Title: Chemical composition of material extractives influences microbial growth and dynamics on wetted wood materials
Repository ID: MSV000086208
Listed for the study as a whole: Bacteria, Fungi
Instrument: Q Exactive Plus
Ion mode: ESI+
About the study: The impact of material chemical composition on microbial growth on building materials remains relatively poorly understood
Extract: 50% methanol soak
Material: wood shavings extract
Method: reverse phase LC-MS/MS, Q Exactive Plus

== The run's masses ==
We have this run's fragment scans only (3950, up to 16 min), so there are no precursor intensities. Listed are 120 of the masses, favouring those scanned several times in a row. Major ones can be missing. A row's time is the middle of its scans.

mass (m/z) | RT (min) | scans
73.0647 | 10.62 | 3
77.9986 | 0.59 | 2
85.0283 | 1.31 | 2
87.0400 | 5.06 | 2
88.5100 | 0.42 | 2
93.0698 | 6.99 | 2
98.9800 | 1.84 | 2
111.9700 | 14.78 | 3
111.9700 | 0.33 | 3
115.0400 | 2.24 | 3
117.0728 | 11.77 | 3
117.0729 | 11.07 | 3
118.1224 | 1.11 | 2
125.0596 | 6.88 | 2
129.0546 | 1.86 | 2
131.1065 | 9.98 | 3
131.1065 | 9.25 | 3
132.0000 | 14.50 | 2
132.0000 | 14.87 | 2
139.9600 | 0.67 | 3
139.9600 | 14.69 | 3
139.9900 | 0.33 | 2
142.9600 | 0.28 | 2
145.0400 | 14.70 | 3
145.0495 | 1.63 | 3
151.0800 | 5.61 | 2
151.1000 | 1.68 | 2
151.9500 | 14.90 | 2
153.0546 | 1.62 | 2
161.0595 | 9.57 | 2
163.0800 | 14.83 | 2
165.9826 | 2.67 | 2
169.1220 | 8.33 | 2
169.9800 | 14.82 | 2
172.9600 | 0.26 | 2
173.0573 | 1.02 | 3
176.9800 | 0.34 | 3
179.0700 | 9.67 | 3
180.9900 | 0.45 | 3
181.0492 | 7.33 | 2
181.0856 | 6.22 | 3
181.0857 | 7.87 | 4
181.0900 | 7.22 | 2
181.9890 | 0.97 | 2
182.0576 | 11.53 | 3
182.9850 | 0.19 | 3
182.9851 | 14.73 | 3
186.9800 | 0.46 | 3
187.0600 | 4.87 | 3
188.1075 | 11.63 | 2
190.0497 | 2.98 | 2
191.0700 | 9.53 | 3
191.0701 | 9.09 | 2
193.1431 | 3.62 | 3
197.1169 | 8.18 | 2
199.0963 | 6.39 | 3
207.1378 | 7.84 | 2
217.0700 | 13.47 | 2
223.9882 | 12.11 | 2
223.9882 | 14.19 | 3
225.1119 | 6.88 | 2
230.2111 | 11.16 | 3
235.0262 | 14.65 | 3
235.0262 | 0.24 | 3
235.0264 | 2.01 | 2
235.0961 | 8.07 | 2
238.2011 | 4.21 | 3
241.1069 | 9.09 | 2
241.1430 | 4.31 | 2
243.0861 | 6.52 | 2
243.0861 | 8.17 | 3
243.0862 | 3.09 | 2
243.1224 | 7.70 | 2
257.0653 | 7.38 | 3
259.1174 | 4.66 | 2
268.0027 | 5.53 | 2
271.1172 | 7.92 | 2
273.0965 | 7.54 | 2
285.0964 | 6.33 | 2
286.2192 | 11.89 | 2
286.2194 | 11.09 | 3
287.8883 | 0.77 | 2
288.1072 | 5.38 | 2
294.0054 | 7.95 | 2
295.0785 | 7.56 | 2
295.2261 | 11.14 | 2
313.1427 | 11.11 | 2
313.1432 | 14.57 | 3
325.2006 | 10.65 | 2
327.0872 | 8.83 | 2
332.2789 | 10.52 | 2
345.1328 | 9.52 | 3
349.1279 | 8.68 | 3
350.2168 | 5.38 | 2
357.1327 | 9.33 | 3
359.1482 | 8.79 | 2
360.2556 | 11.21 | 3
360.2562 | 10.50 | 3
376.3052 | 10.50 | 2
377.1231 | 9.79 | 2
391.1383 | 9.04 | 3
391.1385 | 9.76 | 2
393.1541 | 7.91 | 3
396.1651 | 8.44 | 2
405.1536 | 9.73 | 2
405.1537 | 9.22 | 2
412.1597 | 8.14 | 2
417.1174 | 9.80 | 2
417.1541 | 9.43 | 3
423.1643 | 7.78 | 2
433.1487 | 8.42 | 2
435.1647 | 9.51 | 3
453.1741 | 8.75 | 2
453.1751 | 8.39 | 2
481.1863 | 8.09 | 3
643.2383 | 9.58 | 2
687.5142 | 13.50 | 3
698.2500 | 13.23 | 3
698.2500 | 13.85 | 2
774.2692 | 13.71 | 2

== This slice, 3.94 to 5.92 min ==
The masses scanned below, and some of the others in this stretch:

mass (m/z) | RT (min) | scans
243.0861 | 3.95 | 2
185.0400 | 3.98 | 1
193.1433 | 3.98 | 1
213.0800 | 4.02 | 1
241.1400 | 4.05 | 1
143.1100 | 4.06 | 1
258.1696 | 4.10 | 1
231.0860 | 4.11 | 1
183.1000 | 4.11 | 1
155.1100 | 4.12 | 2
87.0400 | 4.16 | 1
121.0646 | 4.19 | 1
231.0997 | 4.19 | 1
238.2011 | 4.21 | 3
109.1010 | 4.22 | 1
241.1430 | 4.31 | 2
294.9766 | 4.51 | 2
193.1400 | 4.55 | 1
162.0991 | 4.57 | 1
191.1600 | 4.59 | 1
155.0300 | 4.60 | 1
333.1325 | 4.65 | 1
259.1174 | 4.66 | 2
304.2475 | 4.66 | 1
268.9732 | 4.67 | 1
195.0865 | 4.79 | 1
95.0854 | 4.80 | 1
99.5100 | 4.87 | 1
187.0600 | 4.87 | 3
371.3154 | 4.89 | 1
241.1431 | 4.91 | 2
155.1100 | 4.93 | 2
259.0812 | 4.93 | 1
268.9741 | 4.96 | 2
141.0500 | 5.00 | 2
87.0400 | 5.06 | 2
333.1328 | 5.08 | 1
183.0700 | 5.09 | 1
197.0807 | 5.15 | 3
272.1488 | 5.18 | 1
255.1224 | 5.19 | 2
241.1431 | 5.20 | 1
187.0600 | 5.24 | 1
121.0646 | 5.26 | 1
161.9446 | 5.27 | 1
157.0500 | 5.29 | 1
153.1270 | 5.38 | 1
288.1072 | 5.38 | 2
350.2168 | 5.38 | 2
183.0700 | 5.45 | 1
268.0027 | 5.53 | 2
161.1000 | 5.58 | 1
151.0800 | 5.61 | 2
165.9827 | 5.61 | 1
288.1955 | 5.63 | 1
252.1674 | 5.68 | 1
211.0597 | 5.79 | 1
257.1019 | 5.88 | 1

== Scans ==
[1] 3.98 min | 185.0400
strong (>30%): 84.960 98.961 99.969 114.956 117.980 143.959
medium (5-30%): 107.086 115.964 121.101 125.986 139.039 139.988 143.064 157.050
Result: Likely inorganic or metal-containing ion. Confidence 0.80.

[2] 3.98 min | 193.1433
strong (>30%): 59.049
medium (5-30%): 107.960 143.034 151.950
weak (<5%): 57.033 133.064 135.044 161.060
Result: C9H21O4+; most likely C9H20O4 as [M+H]+. No structure assigned. Confidence 0.96.
Peak assignments:
- 59.049 C3H7O+ (C6H14O3 lost)
Structure candidates for C9H20O4 [M+H]+, most likely first:
- 26% 2-[2-(2-hydroxypropoxy)propoxy]propan-1-ol, CC(O)COC(C)COC(C)CO
- 3% 3-[3-(3-hydroxypropoxy)propoxy]propan-1-ol, OCCCOCCCOCCCO
- 71% something else

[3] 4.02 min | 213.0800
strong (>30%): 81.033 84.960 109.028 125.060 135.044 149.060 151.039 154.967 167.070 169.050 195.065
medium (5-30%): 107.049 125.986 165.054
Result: Unassigned.

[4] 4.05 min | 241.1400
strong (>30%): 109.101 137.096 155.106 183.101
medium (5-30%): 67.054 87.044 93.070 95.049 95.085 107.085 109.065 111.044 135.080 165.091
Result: Low-mass fragments fit 87.044 C4H7O2+.

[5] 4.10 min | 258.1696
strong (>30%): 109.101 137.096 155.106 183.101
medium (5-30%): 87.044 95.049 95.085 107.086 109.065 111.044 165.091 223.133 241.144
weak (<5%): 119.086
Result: C13H24NO4+; most likely C13H20O4 as [M+NH4]+. No structure assigned. Confidence 0.98.
Peak assignments:
- 241.144 C13H21O4+ (NH3 lost)
- 223.133 C13H19O3+ (H2O + NH3 lost)
- 183.101 C10H15O3+ (C3H9NO lost)
- 165.091 C10H13O2+
- 155.106 C9H15O2+ (C4H9NO2 lost)
- 137.096 C9H13O+ (C4H11NO3 lost)
- 119.086 C9H11+
- 111.044 C6H7O2+ (C7H17NO2 lost)
- 109.101 C8H13+ (C5H11NO4 lost)
- 109.065 C7H9O+ (C6H15NO3 lost)
- 107.086 C8H11+ (C5H13NO4 lost)
- 95.085 C7H11+ (C6H13NO4 lost)
- 95.049 C6H7O+ (C7H17NO3 lost)
- 87.044 C4H7O2+ (C9H17NO2 lost)

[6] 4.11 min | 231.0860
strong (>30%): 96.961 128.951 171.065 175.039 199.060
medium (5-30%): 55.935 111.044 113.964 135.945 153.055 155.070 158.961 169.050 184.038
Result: Tentative composition C10H15O6+. Another ion of the same compound would help confirm this. Confidence 0.65.
Peak assignments:
- 199.060 C9H11O5+ (CH4O lost)
- 171.065 C8H11O4+ (C2H4O2 lost)
- 169.050 C8H9O4+ (C2H6O2 lost)
- 155.070 C8H11O3+ (C2H4O3 lost)
- 153.055 C8H9O3+ (C2H6O3 lost)
- 111.044 C6H7O2+ (C4H8O4 lost)

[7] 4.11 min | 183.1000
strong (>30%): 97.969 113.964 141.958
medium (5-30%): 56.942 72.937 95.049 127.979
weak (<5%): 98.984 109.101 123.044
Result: Tentative composition C10H15O3+. This spectrum alone may not be enough to confirm it. Some main peaks are unassigned, so the spectrum may be mixed.

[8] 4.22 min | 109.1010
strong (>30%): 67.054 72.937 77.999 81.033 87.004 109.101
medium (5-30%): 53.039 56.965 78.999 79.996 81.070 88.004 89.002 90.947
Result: Tentative composition C8H13+. May be an in-source fragment. Some main peaks are unassigned, so the spectrum may be mixed.

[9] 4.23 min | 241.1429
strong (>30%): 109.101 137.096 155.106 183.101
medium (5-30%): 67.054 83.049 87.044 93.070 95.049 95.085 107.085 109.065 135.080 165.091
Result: C13H21O4+; most likely C13H20O4 as [M+H]+. No structure assigned. Confidence 0.86.
Peak assignments:
- 183.101 C10H15O3+ (C3H6O lost)
- 165.091 C10H13O2+ (C3H8O2 lost)
- 155.106 C9H15O2+ (C4H6O2 lost)
- 137.096 C9H13O+ (C4H8O3 lost)
- 135.080 C9H11O+ (C4H10O3 lost)
- 109.101 C8H13+ (C5H8O4 lost)
- 109.065 C7H9O+ (C6H12O3 lost)
- 107.085 C8H11+ (C5H10O4 lost)
- 95.085 C7H11+ (C6H10O4 lost)
- 95.049 C6H7O+ (C7H14O3 lost)
- 93.070 C7H9+ (C6H12O4 lost)
- 87.044 C4H7O2+ (C9H14O2 lost)
- 83.049 C5H7O+ (C8H14O3 lost)
- 67.054 C5H7+ (C8H14O4 lost)

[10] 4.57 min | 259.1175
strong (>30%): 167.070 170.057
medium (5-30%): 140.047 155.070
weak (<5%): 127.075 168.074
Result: C12H19O6+; most likely C12H18O6 as [M+H]+. No structure assigned. Confidence 1.00.
Peak assignments:
- 167.070 C9H11O3+ (C3H8O3 lost)
- 155.070 C8H11O3+ (C4H8O3 lost)

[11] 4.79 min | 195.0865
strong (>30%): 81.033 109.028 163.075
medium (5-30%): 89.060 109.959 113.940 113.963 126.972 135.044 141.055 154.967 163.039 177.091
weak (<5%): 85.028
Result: C7H15O6+; most likely C7H14O6 as [M+H]+. No structure assigned. Confidence 0.99.
Peak assignments:
- 141.055 C7H9O3+ (3 H2O lost)
- 109.028 C6H5O2+
- 89.060 C4H9O2+ (C3H6O4 lost)
- 85.028 C4H5O2+
- 81.033 C5H5O+
Structure candidates for C7H14O6 [M+H]+, most likely first:
- 21% Quebrachitol, COC1C(O)C(O)C(O)C(O)C1O
- 79% something else

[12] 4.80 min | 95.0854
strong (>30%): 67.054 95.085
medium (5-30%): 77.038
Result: Composition C7H11+; not identified further. Confidence 0.99.
Peak assignments:
- 95.085 precursor
- 67.054 C5H7+ (C2H4 lost)

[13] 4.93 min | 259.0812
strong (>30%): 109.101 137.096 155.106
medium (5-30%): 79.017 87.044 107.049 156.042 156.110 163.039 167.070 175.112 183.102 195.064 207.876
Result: Candidate ion formulas, none certain: C11H15O7+, score 0.84. Top candidate: [M+H]+ of C11H14O7. Under C11H15O7+: fragment formulas: 195.064 C10H11O4+, 167.070 C9H11O3+, 163.039 C9H7O3+, 137.096 C9H13O+, 109.101 C8H13+, 107.049 C7H7O+, 87.044 C4H7O2+, 79.017 C5H3O+.

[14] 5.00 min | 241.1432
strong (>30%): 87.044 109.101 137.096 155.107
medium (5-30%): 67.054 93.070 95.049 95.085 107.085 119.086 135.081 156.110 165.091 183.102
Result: C13H21O4+; most likely C13H20O4 as [M+H]+. No structure assigned. Confidence 0.87.
Peak assignments:
- 183.102 C10H15O3+ (C3H6O lost)
- 165.091 C10H13O2+ (C3H8O2 lost)
- 155.107 C9H15O2+ (C4H6O2 lost)
- 137.096 C9H13O+ (C4H8O3 lost)
- 135.081 C9H11O+ (C4H10O3 lost)
- 119.086 C9H11+ (C4H10O4 lost)
- 109.101 C8H13+ (C5H8O4 lost)
- 107.085 C8H11+ (C5H10O4 lost)
- 95.085 C7H11+ (C6H10O4 lost)
- 95.049 C6H7O+ (C7H14O3 lost)
- 93.070 C7H9+ (C6H12O4 lost)
- 87.044 C4H7O2+ (C9H14O2 lost)
- 67.054 C5H7+ (C8H14O4 lost)

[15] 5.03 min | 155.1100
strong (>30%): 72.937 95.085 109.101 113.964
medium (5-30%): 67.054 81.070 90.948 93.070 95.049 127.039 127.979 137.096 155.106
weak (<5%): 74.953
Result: No confident match or formula.

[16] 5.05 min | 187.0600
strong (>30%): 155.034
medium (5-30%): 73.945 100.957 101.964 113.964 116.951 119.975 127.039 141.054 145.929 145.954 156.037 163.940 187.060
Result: C8H11O5+; most likely C8H10O5 as [M+H]+. No structure assigned. Confidence 0.98.
Peak assignments:
- 187.060 precursor
- 155.034 C7H7O4+ (CH4O lost)
- 141.054 C7H9O3+ (CH2O2 lost)
- 127.039 C6H7O3+ (C2H4O2 lost)
Structure candidates for C8H10O5 [M+H]+, most likely first:
- 32% methyl 2-(3-methoxy-5-oxo-2H-furan-2-yl)acetate, COC(=O)CC1OC(=O)C=C1OC
- 4% methyl 5-hydroxy-4,5-dimethyl-2-oxofuran-3-carboxylate, COC(=O)C1=C(C)C(C)(O)OC1=O
- 64% something else

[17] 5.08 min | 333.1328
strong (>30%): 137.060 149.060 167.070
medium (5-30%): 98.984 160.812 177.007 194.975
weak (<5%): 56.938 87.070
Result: Composition C18H21O6+; not identified further. Confidence 1.00.
Peak assignments:
- 167.070 C9H11O3+ (C9H10O3 lost)
- 149.060 C9H9O2+ (C9H12O4 lost)
- 137.060 C8H9O2+ (C10H12O4 lost)

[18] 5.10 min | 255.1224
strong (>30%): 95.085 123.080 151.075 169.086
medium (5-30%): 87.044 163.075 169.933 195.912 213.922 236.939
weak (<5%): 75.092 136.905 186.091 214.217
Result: C13H19O5+; most likely C13H18O5 as [M+H]+. No structure assigned. Confidence 0.73.
Peak assignments:
- 169.086 C9H13O3+ (C4H6O2 lost)
- 163.075 C10H11O2+ (C3H8O3 lost)
- 151.075 C9H11O2+ (C4H8O3 lost)
- 123.080 C8H11O+ (C5H8O4 lost)
- 95.085 C7H11+ (C6H8O5 lost)
- 87.044 C4H7O2+ (C9H12O3 lost)

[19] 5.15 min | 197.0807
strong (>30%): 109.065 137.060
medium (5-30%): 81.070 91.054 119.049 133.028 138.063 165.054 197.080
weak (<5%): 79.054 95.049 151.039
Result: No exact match. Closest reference: 2,6-Dimethoxy-4-methylphenol, COc1cc(C)cc(OC)c1O ([M+H]+ 169.0859), shifted by +27.9949 (+CO). So [M+H]+ of C10H12O4. The link is tentative.
Peak assignments:
- 197.080 precursor
- 165.054 C9H9O3+ (CH4O lost)
- 137.060 C8H9O2+ (C2H4O2 lost)
- 119.049 C8H7O+ (C2H6O3 lost)
- 109.065 C7H9O+ (C3H4O3 lost)
- 95.049 C6H7O+ (C4H6O3 lost)
- 91.054 C7H7+ (C3H6O4 lost)
- 81.070 C6H9+ (C4H4O4 lost)
- 79.054 C6H7+ (C4H6O4 lost)

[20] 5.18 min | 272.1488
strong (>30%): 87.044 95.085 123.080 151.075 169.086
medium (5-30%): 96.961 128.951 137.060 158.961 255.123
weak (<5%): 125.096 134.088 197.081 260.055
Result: Comes out with scan 18, and together they fit one molecule, C13H18O5, as [M+H]+ there and [M+NH4]+ here. So this ion is probably C13H22NO5+.
Peak assignments:
- 255.123 C13H19O5+ (NH3 lost)
- 169.086 C9H13O3+ (C4H9NO2 lost)
- 151.075 C9H11O2+ (C4H11NO3 lost)
- 137.060 C8H9O2+ (C5H13NO3 lost)
- 123.080 C8H11O+ (C5H11NO4 lost)
- 95.085 C7H11+ (C6H11NO5 lost)
- 87.044 C4H7O2+ (C9H15NO3 lost)

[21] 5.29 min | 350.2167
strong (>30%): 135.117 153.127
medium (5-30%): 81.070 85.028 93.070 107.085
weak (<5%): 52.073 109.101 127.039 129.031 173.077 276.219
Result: C16H32NO7+; most likely C16H28O7 as [M+NH4]+. No structure assigned. Confidence 0.97.
Peak assignments:
- 276.219 C14H30NO4+ (C2H2O3 lost)
- 153.127 C10H17O+ (C6H15NO6 lost)
- 135.117 C10H15+
- 127.039 C6H7O3+
- 109.101 C8H13+
- 107.085 C8H11+
- 93.070 C7H9+
- 85.028 C4H5O2+
- 81.070 C6H9+

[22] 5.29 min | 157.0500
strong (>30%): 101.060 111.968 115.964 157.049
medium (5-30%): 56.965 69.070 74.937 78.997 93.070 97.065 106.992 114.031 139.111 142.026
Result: Composition C7H9O4+; not identified further. Another ion of the same compound would help confirm this.

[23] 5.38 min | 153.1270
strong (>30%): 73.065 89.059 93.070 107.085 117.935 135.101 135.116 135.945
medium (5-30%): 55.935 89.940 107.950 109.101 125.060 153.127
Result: C10H17O+; most likely C10H16O as [M+H]+. No structure assigned.

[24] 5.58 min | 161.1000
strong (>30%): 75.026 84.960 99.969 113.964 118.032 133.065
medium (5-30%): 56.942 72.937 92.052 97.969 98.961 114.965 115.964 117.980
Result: Not annotated.

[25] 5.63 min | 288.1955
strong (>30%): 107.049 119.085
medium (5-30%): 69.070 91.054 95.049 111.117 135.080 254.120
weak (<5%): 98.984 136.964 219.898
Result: C18H26NO2+; most likely C18H22O2 as [M+NH4]+. No structure assigned. Confidence 0.96.
Peak assignments:
- 135.080 C9H11O+ (C9H15NO lost)
- 119.085 C9H11+ (C9H15NO2 lost)
- 111.117 C8H15+ (C10H11NO2 lost)
- 107.049 C7H7O+ (C11H19NO lost)
- 95.049 C6H7O+ (C12H19NO lost)
- 91.054 C7H7+ (C11H19NO2 lost)
- 69.070 C5H9+
Structure candidates for C18H22O2 [M+NH4]+, most likely first:
- 10% Dicumyl peroxide, CC(C)(OOC(C)(C)c1ccccc1)c1ccccc1
- 90% something else

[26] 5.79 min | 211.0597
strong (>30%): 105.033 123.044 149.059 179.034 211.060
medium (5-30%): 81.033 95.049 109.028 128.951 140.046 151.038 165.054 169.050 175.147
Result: C10H11O5+; most likely C10H10O5 as [M+H]+. No structure assigned. Confidence 0.95.
Peak assignments:
- 211.060 precursor
- 179.034 C9H7O4+ (CH4O lost)
- 169.050 C8H9O4+ (C2H2O lost)
- 165.054 C9H9O3+ (CH2O2 lost)
- 151.038 C8H7O3+ (C2H4O2 lost)
- 149.059 C9H9O2+ (CH2O3 lost)
- 123.044 C7H7O2+ (C3H4O3 lost)
- 109.028 C6H5O2+ (C4H6O3 lost)
- 105.033 C7H5O+ (C3H6O4 lost)
- 95.049 C6H7O+ (C4H4O4 lost)
- 81.033 C5H5O+ (C5H6O4 lost)

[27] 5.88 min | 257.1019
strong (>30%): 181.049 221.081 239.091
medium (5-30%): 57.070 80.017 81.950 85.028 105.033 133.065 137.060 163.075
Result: C12H17O6+; most likely C12H16O6 as [M+H]+. No structure assigned. Confidence 0.94.
Peak assignments:
- 239.091 C12H15O5+ (H2O lost)
- 221.081 C12H13O4+ (2 H2O lost)
- 181.049 C9H9O4+ (C3H8O2 lost)
- 163.075 C10H11O2+ (C2H6O4 lost)
- 137.060 C8H9O2+ (C4H8O4 lost)
- 133.065 C9H9O+ (C3H8O5 lost)
- 105.033 C7H5O+ (C5H12O5 lost)
- 85.028 C4H5O2+ (C8H12O4 lost)
- 57.070 C4H9+

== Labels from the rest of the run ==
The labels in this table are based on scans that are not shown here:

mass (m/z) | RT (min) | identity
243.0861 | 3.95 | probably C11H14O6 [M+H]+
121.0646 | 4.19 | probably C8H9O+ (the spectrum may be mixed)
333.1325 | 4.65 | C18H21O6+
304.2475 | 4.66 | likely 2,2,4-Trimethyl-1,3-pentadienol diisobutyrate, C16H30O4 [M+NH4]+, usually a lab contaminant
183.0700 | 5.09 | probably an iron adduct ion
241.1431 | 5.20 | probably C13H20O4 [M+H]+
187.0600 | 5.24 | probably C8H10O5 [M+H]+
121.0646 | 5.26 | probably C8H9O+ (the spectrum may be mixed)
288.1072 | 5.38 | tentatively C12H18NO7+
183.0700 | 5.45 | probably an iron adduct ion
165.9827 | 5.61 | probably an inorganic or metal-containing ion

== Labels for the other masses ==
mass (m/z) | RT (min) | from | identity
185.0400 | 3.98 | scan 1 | probably an inorganic or metal-containing ion
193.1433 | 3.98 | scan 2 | probably C9H20O4 [M+H]+
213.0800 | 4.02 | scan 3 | unknown
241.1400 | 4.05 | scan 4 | unknown
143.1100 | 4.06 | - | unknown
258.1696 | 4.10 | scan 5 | probably C13H20O4 [M+NH4]+
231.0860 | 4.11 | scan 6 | tentatively C10H15O6+
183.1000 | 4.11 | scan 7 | tentatively C10H15O3+ (the spectrum may be mixed)
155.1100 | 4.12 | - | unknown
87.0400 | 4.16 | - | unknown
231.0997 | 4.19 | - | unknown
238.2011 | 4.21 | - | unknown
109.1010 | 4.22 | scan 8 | tentatively C8H13+ (the spectrum may be mixed)
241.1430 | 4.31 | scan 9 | probably C13H20O4 [M+H]+
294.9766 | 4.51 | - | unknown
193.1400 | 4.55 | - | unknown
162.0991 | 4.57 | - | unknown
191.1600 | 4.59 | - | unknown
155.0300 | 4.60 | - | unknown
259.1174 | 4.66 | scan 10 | probably C12H18O6 [M+H]+
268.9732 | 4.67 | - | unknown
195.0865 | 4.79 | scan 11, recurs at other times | probably C7H14O6 [M+H]+ (perhaps background, or a peak's tail)
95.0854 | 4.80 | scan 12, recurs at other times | C7H11+ (perhaps background, or a peak's tail)
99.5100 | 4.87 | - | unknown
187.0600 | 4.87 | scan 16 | probably C8H10O5 [M+H]+
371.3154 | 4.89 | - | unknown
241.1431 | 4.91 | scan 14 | probably C13H20O4 [M+H]+
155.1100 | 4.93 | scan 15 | unknown
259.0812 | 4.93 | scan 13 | unknown
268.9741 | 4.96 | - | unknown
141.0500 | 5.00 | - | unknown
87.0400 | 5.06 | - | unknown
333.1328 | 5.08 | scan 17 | C18H21O6+
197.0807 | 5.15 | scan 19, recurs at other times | probably C10H12O4 [M+H]+ (perhaps background, or a peak's tail)
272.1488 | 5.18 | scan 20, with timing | probably [M+NH4]+ of the molecule that gives 255.1224 (C13H18O5)
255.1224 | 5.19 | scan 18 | probably C13H18O5 [M+H]+
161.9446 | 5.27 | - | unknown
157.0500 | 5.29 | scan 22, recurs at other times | probably C7H9O4+ (perhaps background, or a peak's tail)
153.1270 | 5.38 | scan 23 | probably C10H16O [M+H]+
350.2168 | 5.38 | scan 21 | probably C16H28O7 [M+NH4]+
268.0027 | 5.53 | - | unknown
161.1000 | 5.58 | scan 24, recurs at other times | unknown (perhaps background, or a peak's tail)
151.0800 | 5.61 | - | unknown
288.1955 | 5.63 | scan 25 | probably C18H22O2 [M+NH4]+
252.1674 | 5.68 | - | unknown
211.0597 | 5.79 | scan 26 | probably C10H10O5 [M+H]+
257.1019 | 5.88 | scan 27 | probably C12H16O6 [M+H]+

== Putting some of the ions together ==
- At 5.19 min, 2 masses probably come from one molecule, C13H18O5: 255.1224 [M+H]+ and 272.1488 [M+NH4]+.